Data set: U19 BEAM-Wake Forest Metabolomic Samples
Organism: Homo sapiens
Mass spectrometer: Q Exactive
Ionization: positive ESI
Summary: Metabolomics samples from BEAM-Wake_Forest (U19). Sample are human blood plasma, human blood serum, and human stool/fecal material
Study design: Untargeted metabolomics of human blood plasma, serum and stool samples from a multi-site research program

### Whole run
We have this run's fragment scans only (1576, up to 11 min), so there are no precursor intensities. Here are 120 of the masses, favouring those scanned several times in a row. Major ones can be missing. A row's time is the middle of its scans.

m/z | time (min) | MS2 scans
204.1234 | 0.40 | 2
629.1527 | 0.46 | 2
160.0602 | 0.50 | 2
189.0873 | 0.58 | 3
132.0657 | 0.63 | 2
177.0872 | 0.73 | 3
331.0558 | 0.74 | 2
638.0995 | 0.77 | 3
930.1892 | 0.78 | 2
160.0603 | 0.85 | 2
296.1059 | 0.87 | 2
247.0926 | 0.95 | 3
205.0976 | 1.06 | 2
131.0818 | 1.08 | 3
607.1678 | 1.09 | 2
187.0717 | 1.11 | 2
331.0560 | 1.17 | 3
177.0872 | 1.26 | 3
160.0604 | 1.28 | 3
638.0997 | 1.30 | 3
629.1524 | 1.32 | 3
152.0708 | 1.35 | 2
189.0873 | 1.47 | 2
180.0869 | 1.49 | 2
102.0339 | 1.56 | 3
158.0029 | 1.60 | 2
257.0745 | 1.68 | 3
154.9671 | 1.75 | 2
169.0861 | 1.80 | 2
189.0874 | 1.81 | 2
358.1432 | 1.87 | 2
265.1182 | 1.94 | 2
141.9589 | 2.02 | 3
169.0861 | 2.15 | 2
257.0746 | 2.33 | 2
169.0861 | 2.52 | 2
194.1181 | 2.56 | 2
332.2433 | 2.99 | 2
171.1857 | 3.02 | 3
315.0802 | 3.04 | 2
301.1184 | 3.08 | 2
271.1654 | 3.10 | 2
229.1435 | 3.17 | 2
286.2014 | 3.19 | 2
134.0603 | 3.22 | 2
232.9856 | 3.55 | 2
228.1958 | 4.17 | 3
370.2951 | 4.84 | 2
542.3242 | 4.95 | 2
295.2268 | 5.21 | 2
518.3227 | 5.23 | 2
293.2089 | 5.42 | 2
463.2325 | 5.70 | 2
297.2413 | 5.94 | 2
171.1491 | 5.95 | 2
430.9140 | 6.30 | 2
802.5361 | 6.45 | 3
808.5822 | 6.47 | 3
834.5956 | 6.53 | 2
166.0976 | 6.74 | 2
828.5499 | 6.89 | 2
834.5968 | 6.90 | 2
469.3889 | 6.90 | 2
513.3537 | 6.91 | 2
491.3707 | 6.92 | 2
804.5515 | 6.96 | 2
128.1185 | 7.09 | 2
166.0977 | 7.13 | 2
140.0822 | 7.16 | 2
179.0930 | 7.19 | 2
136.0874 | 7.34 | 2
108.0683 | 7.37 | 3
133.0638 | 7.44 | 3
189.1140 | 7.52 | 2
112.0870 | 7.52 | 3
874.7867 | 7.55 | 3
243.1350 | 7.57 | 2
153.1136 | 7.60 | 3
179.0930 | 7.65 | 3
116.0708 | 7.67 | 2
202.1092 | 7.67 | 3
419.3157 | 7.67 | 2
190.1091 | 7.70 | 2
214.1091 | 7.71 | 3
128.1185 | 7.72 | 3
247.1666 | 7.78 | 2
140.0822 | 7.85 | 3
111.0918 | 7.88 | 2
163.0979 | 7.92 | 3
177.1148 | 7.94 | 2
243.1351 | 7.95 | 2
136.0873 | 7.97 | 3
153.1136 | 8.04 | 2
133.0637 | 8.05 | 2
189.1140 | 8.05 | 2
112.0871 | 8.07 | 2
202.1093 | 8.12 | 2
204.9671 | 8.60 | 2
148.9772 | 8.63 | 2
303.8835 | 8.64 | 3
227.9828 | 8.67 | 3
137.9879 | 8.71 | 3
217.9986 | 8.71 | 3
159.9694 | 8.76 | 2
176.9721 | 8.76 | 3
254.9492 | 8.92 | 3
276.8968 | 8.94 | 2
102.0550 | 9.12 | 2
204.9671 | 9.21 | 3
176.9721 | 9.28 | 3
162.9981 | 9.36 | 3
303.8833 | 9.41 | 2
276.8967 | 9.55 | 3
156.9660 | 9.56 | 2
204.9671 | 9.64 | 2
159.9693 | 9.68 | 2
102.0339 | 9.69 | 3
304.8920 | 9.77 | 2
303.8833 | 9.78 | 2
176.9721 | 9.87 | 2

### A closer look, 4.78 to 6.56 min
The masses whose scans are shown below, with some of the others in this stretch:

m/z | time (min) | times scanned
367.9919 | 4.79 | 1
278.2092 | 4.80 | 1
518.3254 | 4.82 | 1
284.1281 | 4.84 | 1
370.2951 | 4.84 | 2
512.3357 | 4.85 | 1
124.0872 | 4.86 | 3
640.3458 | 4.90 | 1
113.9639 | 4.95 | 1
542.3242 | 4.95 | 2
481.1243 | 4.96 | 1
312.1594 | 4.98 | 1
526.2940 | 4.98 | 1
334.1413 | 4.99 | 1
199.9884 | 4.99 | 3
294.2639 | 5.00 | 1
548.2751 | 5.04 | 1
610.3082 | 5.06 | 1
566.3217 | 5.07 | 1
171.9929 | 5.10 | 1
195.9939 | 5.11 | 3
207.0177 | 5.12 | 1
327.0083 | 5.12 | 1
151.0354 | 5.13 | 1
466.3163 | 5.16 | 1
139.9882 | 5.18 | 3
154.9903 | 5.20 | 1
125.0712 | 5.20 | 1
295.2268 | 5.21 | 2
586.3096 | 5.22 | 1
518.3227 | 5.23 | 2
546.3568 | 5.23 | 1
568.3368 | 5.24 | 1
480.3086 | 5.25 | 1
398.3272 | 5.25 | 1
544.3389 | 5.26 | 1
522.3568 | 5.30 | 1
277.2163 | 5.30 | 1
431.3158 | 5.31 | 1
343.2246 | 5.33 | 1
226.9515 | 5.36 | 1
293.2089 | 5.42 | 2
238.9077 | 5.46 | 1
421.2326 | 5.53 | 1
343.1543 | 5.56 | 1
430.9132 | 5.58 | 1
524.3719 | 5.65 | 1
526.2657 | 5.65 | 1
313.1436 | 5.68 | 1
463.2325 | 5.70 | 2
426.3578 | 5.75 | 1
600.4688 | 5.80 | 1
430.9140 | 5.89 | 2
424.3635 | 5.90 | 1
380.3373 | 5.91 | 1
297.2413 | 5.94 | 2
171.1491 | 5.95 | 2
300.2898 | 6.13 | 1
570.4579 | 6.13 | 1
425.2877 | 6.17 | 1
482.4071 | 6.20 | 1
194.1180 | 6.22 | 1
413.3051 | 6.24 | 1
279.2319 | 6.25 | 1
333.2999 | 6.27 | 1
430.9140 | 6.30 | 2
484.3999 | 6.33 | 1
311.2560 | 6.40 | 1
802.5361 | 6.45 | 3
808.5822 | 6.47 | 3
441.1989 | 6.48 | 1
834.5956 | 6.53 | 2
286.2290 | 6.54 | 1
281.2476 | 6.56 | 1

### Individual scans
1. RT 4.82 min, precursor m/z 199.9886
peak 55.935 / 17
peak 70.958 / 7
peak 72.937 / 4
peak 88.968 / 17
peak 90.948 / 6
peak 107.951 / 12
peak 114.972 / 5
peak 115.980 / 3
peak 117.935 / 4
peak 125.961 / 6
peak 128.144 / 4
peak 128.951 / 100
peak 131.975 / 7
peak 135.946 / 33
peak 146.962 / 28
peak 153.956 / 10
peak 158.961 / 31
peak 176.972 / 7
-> Likely inorganic or metal-containing ion.

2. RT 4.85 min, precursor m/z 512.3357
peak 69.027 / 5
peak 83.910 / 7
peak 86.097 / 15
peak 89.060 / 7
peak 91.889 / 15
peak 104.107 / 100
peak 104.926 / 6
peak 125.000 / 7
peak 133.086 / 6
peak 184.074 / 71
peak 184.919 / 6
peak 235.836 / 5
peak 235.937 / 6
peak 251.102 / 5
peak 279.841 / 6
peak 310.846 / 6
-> A weak lead: LPC 16:0;O, C24H50NO8P, [M+H]+. Another ion of the same compound would help confirm this.
Annotated peaks: m/z 86.097 C5H12N+; m/z 89.060 C4H9O2+; m/z 104.107 C5H14NO+; m/z 125.000 C2H6O4P+; m/z 133.086 C6H13O3+; m/z 184.074 C5H15NO4P+

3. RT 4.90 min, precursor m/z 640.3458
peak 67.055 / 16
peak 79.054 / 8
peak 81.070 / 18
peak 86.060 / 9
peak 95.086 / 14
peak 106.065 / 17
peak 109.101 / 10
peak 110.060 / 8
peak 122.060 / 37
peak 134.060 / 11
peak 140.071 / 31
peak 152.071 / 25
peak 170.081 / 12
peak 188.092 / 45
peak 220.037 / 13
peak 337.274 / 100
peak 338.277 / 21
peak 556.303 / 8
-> Ion C29H55NO12P+, likely [M+H]+ of C29H54NO12P; structure open.
Annotated peaks: m/z 67.055 C5H7+; m/z 79.054 C6H7+; m/z 81.070 C6H9+; m/z 86.060 C4H8NO+; m/z 95.086 C7H11+; m/z 106.065 C7H8N+; m/z 109.101 C8H13+; m/z 110.060 C6H8NO+; m/z 122.060 C7H8NO+; m/z 134.060 C8H8NO+; m/z 140.071 C7H10NO2+; m/z 152.071 C8H10NO2+; m/z 170.081 C8H12NO3+; m/z 188.092 C8H14NO4+; m/z 220.037 C7H11NO5P+; m/z 337.274 C21H37O3+; m/z 556.303 C28H47NO8P+
Possible structures for C29H54NO12P [M+H]+ (probability): CCCCCC=CCC=CCCCCCCCC(=O)OCC(O)COP(=O)(O)OCCNCC1(O)OCC(O)C(O)C1O (0.39); CCCCCC=CCC=CCCCCCCCC(=O)OC(CO)COP(=O)(O)OCCNCC1(O)OCC(O)C(O)C1O (0.27); Hexosyl LPE 18:2, CCCCCC=CCC=CCCCCCCCC(=O)OC(CO)COP(=O)(O)OCCNC1OC(CO)C(O)C(O)C1O (0.06); not listed (0.28)

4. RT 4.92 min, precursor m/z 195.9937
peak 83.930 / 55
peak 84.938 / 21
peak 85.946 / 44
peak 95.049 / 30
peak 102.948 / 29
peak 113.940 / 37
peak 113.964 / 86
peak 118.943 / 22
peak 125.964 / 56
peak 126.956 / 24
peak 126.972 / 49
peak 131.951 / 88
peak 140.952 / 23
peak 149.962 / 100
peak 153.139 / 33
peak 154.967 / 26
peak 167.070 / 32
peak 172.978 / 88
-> Likely inorganic or metal-containing ion.

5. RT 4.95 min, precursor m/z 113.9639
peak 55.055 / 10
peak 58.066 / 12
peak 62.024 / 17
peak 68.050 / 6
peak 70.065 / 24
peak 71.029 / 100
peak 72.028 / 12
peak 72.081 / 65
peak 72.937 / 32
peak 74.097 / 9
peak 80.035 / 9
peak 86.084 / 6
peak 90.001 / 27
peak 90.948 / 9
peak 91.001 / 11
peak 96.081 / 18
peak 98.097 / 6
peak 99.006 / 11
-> No formula scored well. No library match.

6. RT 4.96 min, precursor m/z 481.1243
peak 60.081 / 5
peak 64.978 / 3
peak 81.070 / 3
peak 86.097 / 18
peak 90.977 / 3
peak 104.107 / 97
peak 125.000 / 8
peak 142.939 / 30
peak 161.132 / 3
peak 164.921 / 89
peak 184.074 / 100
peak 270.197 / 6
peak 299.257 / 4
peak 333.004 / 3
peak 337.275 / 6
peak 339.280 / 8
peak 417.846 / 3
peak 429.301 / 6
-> Small ions: 104.107 C5H14NO+, 86.097 C5H12N+. Often a marker: 104.107 (choline); isomers are possible. No formula scored well. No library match.

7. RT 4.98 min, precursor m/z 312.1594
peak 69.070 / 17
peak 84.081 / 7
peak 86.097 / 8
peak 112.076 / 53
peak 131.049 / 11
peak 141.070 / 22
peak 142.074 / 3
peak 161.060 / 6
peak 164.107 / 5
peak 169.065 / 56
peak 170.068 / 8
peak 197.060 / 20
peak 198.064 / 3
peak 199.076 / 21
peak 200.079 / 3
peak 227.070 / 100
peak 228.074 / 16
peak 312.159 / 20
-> Likely Piperettine, O=C(C=CC=CC=Cc1ccc2c(c1)OCO2)N1CCCCC1 (C19H21NO3, [M+H]+). Class: Benzodioxoles.
Annotated peaks: m/z 69.070 C5H9+; m/z 84.081 C5H10N+ tetrahydropyridinium (piperidine type); m/z 86.097 C5H12N+; m/z 112.076 C6H10NO+; m/z 131.049 C9H7O+; m/z 141.070 C11H9+; m/z 161.060 C10H9O2+; m/z 164.107 C10H14NO+; m/z 169.065 C12H9O+; m/z 197.060 C13H9O2+; m/z 199.076 C13H11O2+; m/z 227.070 C14H11O3+ (loss of C5H11N); m/z 312.159 C19H22NO3+ (precursor)
Possible structures for C19H21NO3 [M+H]+ (probability): Piperettine, O=C(C=CC=CC=Cc1ccc2c(c1)OCO2)N1CCCCC1 (0.72); not listed (0.28)

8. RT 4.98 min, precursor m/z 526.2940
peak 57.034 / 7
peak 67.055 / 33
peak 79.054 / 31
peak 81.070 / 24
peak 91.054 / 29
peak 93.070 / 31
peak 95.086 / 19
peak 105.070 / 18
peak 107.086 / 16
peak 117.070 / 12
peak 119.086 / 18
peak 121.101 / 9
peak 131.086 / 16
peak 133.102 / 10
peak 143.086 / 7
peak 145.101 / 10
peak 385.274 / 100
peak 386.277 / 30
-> Lipid: LPE 22:6 (C27H44NO7P, [M+H]+).
Annotated peaks: m/z 57.034 C3H5O+; m/z 67.055 C5H7+; m/z 79.054 C6H7+; m/z 81.070 C6H9+; m/z 91.054 C7H7+; m/z 93.070 C7H9+; m/z 95.086 C7H11+; m/z 105.070 C8H9+; m/z 107.086 C8H11+; m/z 117.070 C9H9+; m/z 119.086 C9H11+; m/z 121.101 C9H13+; m/z 131.086 C10H11+; m/z 133.102 C10H13+; m/z 143.086 C11H11+; m/z 145.101 C11H13+; m/z 385.274 C25H37O3+

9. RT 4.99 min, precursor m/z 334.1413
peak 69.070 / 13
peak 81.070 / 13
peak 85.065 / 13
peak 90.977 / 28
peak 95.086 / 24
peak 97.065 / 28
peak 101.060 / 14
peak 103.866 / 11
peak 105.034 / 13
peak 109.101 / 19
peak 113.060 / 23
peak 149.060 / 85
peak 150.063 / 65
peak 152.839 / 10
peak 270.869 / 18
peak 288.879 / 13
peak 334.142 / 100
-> Comes out with scan 7, and the two masses fit one molecule, C19H21NO3, as [M+H]+ there and [M+Na]+ here. [M+Na]+ of C19H21NO3; best candidate, uncertain: Piperettine, O=C(C=CC=CC=Cc1ccc2c(c1)OCO2)N1CCCCC1. Class: Benzodioxoles. Another ion of the same compound would help confirm this.
Annotated peaks: m/z 69.070 C5H9+; m/z 81.070 C6H9+; m/z 85.065 C5H9O+; m/z 95.086 C7H11+; m/z 97.065 C6H9O+; m/z 101.060 C5H9O2+; m/z 105.034 C7H5O+; m/z 109.101 C8H13+; m/z 113.060 C6H9O2+; m/z 149.060 C9H9O2+; m/z 334.142 C19H21NNaO3+ (precursor)

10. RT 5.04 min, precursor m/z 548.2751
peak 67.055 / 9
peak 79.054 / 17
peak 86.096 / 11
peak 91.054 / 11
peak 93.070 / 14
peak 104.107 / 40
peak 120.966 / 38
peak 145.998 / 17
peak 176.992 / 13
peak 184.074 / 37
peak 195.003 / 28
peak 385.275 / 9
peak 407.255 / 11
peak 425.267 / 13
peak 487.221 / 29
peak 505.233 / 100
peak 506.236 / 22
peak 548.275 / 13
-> Elutes with scan 8, and the two masses fit one molecule, C27H44NO7P, as [M+H]+ there and [M+Na]+ here. The ion is then C27H44NNaO7P+.
Annotated peaks: m/z 67.055 C5H7+; m/z 79.054 C6H7+; m/z 86.096 C5H12N+; m/z 91.054 C7H7+; m/z 93.070 C7H9+; m/z 104.107 C5H14NO+; m/z 145.998 C2H6NNaO3P+; m/z 176.992 C3H7NaO5P+; m/z 195.003 C3H9NaO6P+; m/z 385.275 C25H37O3+; m/z 407.255 C25H36NaO3+; m/z 487.221 C25H37NaO6P+ (loss of C2H7NO); m/z 505.233 C25H39NaO7P+ (loss of C2H5N); m/z 548.275 C27H44NNaO7P+ (precursor)

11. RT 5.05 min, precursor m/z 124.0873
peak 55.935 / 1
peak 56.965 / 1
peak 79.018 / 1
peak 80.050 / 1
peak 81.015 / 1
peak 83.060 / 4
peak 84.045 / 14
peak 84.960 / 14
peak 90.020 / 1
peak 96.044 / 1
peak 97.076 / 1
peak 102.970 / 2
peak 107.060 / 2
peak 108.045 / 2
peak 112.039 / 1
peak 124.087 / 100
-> Best ion formula, uncertain: C6H10N3+. The call may need more than this one scan.

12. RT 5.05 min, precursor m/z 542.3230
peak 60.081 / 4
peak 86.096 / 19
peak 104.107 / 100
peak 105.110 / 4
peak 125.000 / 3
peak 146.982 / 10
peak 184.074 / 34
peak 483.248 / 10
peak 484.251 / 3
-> Probably LPC 20:5, C28H48NO7P, as [M+H]+.
Annotated peaks: m/z 86.096 C5H12N+; m/z 104.107 C5H14NO+; m/z 184.074 C5H15NO4P+

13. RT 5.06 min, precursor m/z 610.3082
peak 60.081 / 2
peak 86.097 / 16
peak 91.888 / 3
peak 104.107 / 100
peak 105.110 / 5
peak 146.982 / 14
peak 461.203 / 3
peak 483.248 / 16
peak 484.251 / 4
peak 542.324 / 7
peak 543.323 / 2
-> Small ions: 104.107 C5H14NO+, 86.097 C5H12N+. Often a marker: 104.107 (choline), 86.097 (leucine or isoleucine immonium); isomers are possible. No formula scored well. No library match.

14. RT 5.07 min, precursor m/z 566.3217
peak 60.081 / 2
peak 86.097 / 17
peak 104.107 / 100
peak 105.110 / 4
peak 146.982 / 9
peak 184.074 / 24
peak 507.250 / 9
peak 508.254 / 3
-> Ion C28H50NNaO7P+, likely [M+Na]+ of C28H50NO7P; structure open.
Annotated peaks: m/z 86.097 C5H12N+; m/z 104.107 C5H14NO+; m/z 146.982 C2H5NaO4P+; m/z 507.250 C25H41NaO7P+ (loss of C3H9N)

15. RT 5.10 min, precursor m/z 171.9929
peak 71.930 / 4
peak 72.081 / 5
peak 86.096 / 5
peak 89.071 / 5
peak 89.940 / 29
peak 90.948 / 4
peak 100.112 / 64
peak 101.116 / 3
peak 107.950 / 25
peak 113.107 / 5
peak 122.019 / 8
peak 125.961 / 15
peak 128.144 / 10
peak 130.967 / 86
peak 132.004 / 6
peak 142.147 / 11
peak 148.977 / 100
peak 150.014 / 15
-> Likely inorganic or metal-containing ion.

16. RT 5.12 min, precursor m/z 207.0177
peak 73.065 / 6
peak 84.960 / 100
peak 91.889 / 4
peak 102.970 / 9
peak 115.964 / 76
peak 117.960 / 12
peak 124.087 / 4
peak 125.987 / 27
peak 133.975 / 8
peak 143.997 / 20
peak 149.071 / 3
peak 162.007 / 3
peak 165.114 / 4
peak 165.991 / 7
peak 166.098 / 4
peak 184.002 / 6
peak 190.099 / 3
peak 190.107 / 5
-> Likely inorganic or metal-containing ion.

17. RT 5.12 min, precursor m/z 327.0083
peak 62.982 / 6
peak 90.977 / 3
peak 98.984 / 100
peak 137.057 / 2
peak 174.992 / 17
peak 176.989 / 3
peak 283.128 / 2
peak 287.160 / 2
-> Best ion formula, uncertain: C9H19Cl3O4P+. Class: Organic phosphoric acids and derivatives.

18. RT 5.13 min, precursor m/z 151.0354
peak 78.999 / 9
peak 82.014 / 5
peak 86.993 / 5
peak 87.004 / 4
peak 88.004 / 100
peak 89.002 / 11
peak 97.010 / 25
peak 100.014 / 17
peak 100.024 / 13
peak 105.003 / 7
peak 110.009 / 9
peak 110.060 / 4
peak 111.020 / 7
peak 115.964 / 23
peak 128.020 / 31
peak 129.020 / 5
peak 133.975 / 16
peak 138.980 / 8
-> Probably not a sample metabolite as such: magnesium adduct ion, MgC5H7N2O2+. This scan alone may not settle the call.

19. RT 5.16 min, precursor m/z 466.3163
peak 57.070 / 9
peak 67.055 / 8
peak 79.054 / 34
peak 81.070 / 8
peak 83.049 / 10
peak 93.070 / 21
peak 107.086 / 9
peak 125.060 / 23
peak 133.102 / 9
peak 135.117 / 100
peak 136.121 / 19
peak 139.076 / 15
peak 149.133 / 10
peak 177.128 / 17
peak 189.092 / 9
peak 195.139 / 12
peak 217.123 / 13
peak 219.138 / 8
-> Ion C26H44NO6+, likely [M+NH4]+ of C26H40O6; structure open.
Annotated peaks: m/z 57.070 C4H9+; m/z 67.055 C5H7+; m/z 79.054 C6H7+; m/z 81.070 C6H9+; m/z 83.049 C5H7O+; m/z 93.070 C7H9+; m/z 107.086 C8H11+; m/z 125.060 C7H9O2+; m/z 133.102 C10H13+; m/z 135.117 C10H15+; m/z 139.076 C8H11O2+; m/z 149.133 C11H17+; m/z 177.128 C12H17O+; m/z 189.092 C12H13O2+; m/z 195.139 C12H19O2+; m/z 217.123 C14H17O2+; m/z 219.138 C14H19O2+

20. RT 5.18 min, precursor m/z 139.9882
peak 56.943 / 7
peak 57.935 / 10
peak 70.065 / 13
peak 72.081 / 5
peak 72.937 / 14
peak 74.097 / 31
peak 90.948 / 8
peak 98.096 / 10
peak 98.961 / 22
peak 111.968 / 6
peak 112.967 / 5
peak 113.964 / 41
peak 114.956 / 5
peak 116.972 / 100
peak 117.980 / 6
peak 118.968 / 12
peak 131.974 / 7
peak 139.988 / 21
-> Likely inorganic or metal-containing ion.

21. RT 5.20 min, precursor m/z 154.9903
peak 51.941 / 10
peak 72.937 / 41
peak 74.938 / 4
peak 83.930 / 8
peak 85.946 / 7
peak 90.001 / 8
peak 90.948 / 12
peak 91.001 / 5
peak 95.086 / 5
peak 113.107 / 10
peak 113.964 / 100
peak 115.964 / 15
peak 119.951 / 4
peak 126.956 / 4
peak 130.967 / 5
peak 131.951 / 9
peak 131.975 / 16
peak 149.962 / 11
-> Likely inorganic or metal-containing ion.

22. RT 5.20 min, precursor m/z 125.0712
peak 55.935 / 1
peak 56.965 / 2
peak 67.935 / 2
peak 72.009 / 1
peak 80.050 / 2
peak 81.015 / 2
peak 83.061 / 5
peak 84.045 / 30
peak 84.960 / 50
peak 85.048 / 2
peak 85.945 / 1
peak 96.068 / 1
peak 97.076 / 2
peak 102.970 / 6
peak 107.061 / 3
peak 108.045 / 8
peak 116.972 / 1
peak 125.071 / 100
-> Best ion formula, uncertain: C6H9N2O+.

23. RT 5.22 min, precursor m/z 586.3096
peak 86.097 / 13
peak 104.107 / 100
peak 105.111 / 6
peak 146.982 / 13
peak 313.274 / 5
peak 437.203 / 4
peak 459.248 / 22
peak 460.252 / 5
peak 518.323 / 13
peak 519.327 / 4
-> Small ions: 104.107 C5H14NO+, 86.097 C5H12N+. Often a marker: 104.107 (choline); isomers are possible. No formula scored well. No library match.

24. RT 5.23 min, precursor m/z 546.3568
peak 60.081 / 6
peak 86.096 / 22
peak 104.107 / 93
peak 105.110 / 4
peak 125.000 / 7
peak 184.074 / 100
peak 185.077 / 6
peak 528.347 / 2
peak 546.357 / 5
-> [M+H]+ of LPC 20:3, C28H52NO7P (rule-based lipid annotation).
Annotated peaks: m/z 60.081 C3H10N+; m/z 86.096 C5H12N+; m/z 104.107 C5H14NO+; m/z 125.000 C2H6O4P+; m/z 184.074 C5H15NO4P+; m/z 546.357 C28H53NO7P+ (precursor)

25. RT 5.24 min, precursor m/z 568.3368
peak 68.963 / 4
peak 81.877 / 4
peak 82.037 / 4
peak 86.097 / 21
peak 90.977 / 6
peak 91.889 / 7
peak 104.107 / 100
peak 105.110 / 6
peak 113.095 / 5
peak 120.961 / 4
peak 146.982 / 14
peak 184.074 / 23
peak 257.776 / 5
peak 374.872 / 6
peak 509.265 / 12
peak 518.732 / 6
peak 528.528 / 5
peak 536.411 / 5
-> Comes out with scan 24, and the two masses fit one molecule, C28H52NO7P, as [M+H]+ there and [M+Na]+ here. A weak lead: LPC 20:3, C28H52NO7P, [M+Na]+. Another ion of the same compound would help confirm this.
Annotated peaks: m/z 86.097 C5H12N+; m/z 104.107 C5H14NO+; m/z 113.095 C7H13O+; m/z 146.982 C2H5NaO4P+; m/z 509.265 C25H43NaO7P+ (loss of C3H9N)

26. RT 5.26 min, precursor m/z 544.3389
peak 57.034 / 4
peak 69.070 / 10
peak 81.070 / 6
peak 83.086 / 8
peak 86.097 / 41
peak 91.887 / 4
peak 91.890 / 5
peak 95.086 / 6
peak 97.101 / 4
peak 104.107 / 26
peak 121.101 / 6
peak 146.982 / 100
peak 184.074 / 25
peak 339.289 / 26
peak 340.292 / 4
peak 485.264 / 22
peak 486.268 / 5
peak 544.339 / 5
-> Probably LPC 18:1, C26H52NO7P, as [M+Na]+.
Annotated peaks: m/z 57.034 C3H5O+; m/z 69.070 C5H9+; m/z 81.070 C6H9+; m/z 83.086 C6H11+; m/z 86.097 C5H12N+; m/z 95.086 C7H11+; m/z 104.107 C5H14NO+; m/z 121.101 C9H13+; m/z 146.982 C2H5NaO4P+; m/z 339.289 C21H39O3+; m/z 485.264 C23H43NaO7P+ (loss of C3H9N); m/z 544.339 C26H52NNaO7P+ (precursor)

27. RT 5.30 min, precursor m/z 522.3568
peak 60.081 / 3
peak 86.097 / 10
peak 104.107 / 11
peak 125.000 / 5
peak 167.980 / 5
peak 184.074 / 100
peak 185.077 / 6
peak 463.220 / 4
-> Comes out with scan 26, and together they fit one molecule, C26H52NO7P, as [M+Na]+ there and [M+H]+ here. Level 3: LPC 18:1 | C26H52NO7P | [M+H]+. Double-bond position and branching are not determined.
Annotated peaks: m/z 86.097 C5H12N+; m/z 104.107 C5H14NO+; m/z 125.000 C2H6O4P+; m/z 184.074 C5H15NO4P+

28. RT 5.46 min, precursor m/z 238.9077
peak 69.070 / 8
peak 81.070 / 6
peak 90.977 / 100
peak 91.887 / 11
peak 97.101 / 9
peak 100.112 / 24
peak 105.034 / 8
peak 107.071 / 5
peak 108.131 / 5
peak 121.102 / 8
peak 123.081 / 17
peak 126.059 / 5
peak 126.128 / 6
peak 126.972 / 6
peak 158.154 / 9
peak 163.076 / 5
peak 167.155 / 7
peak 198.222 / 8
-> No formula scored well. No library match.

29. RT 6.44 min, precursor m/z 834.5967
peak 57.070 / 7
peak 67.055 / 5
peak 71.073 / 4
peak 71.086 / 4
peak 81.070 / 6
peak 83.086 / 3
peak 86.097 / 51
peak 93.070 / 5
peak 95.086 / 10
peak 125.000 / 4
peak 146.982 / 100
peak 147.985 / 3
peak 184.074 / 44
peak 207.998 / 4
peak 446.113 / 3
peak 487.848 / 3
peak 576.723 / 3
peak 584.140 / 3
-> Ion C46H86NNaO8P+, likely [M+Na]+ of C46H86NO8P; structure open. This scan alone may not settle the call.
Annotated peaks: m/z 57.070 C4H9+; m/z 67.055 C5H7+; m/z 71.086 C5H11+; m/z 81.070 C6H9+; m/z 86.097 C5H12N+; m/z 93.070 C7H9+; m/z 95.086 C7H11+; m/z 146.982 C2H5NaO4P+

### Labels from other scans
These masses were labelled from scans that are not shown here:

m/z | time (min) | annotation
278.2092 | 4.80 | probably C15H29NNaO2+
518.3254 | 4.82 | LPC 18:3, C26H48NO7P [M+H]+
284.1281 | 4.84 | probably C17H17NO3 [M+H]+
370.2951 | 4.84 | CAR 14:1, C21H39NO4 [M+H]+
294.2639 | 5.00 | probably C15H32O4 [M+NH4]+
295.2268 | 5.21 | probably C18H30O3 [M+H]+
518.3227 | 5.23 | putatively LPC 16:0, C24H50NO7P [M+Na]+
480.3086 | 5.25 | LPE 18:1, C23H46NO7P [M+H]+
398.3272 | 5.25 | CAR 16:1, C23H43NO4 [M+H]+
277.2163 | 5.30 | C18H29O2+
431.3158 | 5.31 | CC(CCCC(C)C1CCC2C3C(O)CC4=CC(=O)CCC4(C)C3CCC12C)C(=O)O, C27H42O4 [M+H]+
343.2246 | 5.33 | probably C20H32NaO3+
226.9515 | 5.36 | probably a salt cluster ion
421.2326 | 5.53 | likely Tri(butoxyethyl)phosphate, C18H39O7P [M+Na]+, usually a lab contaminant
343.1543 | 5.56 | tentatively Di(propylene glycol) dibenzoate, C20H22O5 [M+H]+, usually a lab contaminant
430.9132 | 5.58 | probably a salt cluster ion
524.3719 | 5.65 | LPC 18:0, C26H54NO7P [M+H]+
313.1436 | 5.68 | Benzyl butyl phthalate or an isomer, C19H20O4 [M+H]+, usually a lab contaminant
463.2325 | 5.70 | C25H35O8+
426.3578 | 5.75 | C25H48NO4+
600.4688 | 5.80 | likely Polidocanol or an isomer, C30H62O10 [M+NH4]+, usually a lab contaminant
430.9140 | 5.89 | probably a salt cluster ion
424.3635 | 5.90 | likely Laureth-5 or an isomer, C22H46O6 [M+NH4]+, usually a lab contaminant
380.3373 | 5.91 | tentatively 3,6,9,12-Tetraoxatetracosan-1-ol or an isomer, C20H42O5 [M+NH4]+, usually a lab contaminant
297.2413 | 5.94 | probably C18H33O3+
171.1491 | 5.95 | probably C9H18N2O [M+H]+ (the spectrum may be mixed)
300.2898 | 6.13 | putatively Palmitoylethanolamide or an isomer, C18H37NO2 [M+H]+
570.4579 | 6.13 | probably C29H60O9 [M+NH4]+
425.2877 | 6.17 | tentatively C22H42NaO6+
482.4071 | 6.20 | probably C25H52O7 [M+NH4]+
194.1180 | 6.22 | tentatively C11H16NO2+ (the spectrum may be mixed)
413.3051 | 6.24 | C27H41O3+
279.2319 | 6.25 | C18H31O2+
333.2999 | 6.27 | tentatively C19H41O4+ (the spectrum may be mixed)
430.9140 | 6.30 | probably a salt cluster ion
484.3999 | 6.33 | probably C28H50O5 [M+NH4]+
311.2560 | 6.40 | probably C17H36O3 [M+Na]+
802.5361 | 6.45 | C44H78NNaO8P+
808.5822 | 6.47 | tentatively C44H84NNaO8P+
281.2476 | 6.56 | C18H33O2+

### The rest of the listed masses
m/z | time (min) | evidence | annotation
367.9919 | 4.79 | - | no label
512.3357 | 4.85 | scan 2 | tentatively LPC 16:0;O, C24H50NO8P [M+H]+
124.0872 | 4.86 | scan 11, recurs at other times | tentatively C6H10N3+ (perhaps background, or a peak's tail)
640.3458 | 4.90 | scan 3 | probably C29H54NO12P [M+H]+
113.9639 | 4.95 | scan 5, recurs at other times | no label (perhaps background, or a peak's tail)
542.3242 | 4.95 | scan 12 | likely LPC 20:5, C28H48NO7P [M+H]+
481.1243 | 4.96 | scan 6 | no label
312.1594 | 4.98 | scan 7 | likely Piperettine, C19H21NO3 [M+H]+
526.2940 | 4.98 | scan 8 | LPE 22:6, C27H44NO7P [M+H]+
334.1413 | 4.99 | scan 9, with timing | probably [M+Na]+ of the molecule that gives 312.1594 (likely Piperettine)
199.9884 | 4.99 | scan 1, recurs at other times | probably an inorganic or metal-containing ion (perhaps background, or a peak's tail)
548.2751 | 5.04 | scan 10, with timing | probably [M+Na]+ of the molecule that gives 526.2940 (LPE 22:6)
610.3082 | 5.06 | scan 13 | no label
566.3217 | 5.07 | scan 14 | probably C28H50NO7P [M+Na]+
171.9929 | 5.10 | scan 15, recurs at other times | probably an inorganic or metal-containing ion (perhaps background, or a peak's tail)
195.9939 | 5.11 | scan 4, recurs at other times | probably an inorganic or metal-containing ion (perhaps background, or a peak's tail)
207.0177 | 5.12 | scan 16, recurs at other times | probably an inorganic or metal-containing ion (perhaps background, or a peak's tail)
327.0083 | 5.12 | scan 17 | tentatively C9H19Cl3O4P+
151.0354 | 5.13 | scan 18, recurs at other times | probably a magnesium adduct ion (perhaps background, or a peak's tail)
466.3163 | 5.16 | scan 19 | probably C26H40O6 [M+NH4]+
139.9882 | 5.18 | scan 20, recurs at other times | probably an inorganic or metal-containing ion (perhaps background, or a peak's tail)
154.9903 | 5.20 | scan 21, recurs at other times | probably an inorganic or metal-containing ion (perhaps background, or a peak's tail)
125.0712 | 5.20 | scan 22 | tentatively C6H9N2O+
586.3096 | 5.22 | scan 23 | no label
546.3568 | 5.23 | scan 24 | LPC 20:3, C28H52NO7P [M+H]+
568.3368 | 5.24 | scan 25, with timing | probably [M+Na]+ of the molecule that gives 546.3568 (LPC 20:3)
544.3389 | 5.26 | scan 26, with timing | probably [M+Na]+ of the molecule that gives 522.3568 (LPC 18:1)
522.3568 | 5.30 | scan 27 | LPC 18:1, C26H52NO7P [M+H]+
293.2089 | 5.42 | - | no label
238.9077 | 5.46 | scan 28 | no label
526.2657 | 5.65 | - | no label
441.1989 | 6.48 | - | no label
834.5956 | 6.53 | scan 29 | probably C46H86NO8P [M+Na]+
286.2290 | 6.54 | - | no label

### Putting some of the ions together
- At 4.98 min, 2 masses probably come from one molecule, likely Piperettine (C19H21NO3): 312.1594 [M+H]+ and 334.1413 [M+Na]+.
- At 4.98 min, 2 masses probably come from one molecule, LPE 22:6 (C27H44NO7P): 526.2940 [M+H]+ and 548.2751 [M+Na]+.
- At 5.23 min, 2 masses probably come from one molecule, LPC 20:3 (C28H52NO7P): 546.3568 [M+H]+ and 568.3368 [M+Na]+.
- At 5.30 min, 2 masses probably come from one molecule, LPC 18:1 (C26H52NO7P): 522.3568 [M+H]+ and 544.3389 [M+Na]+.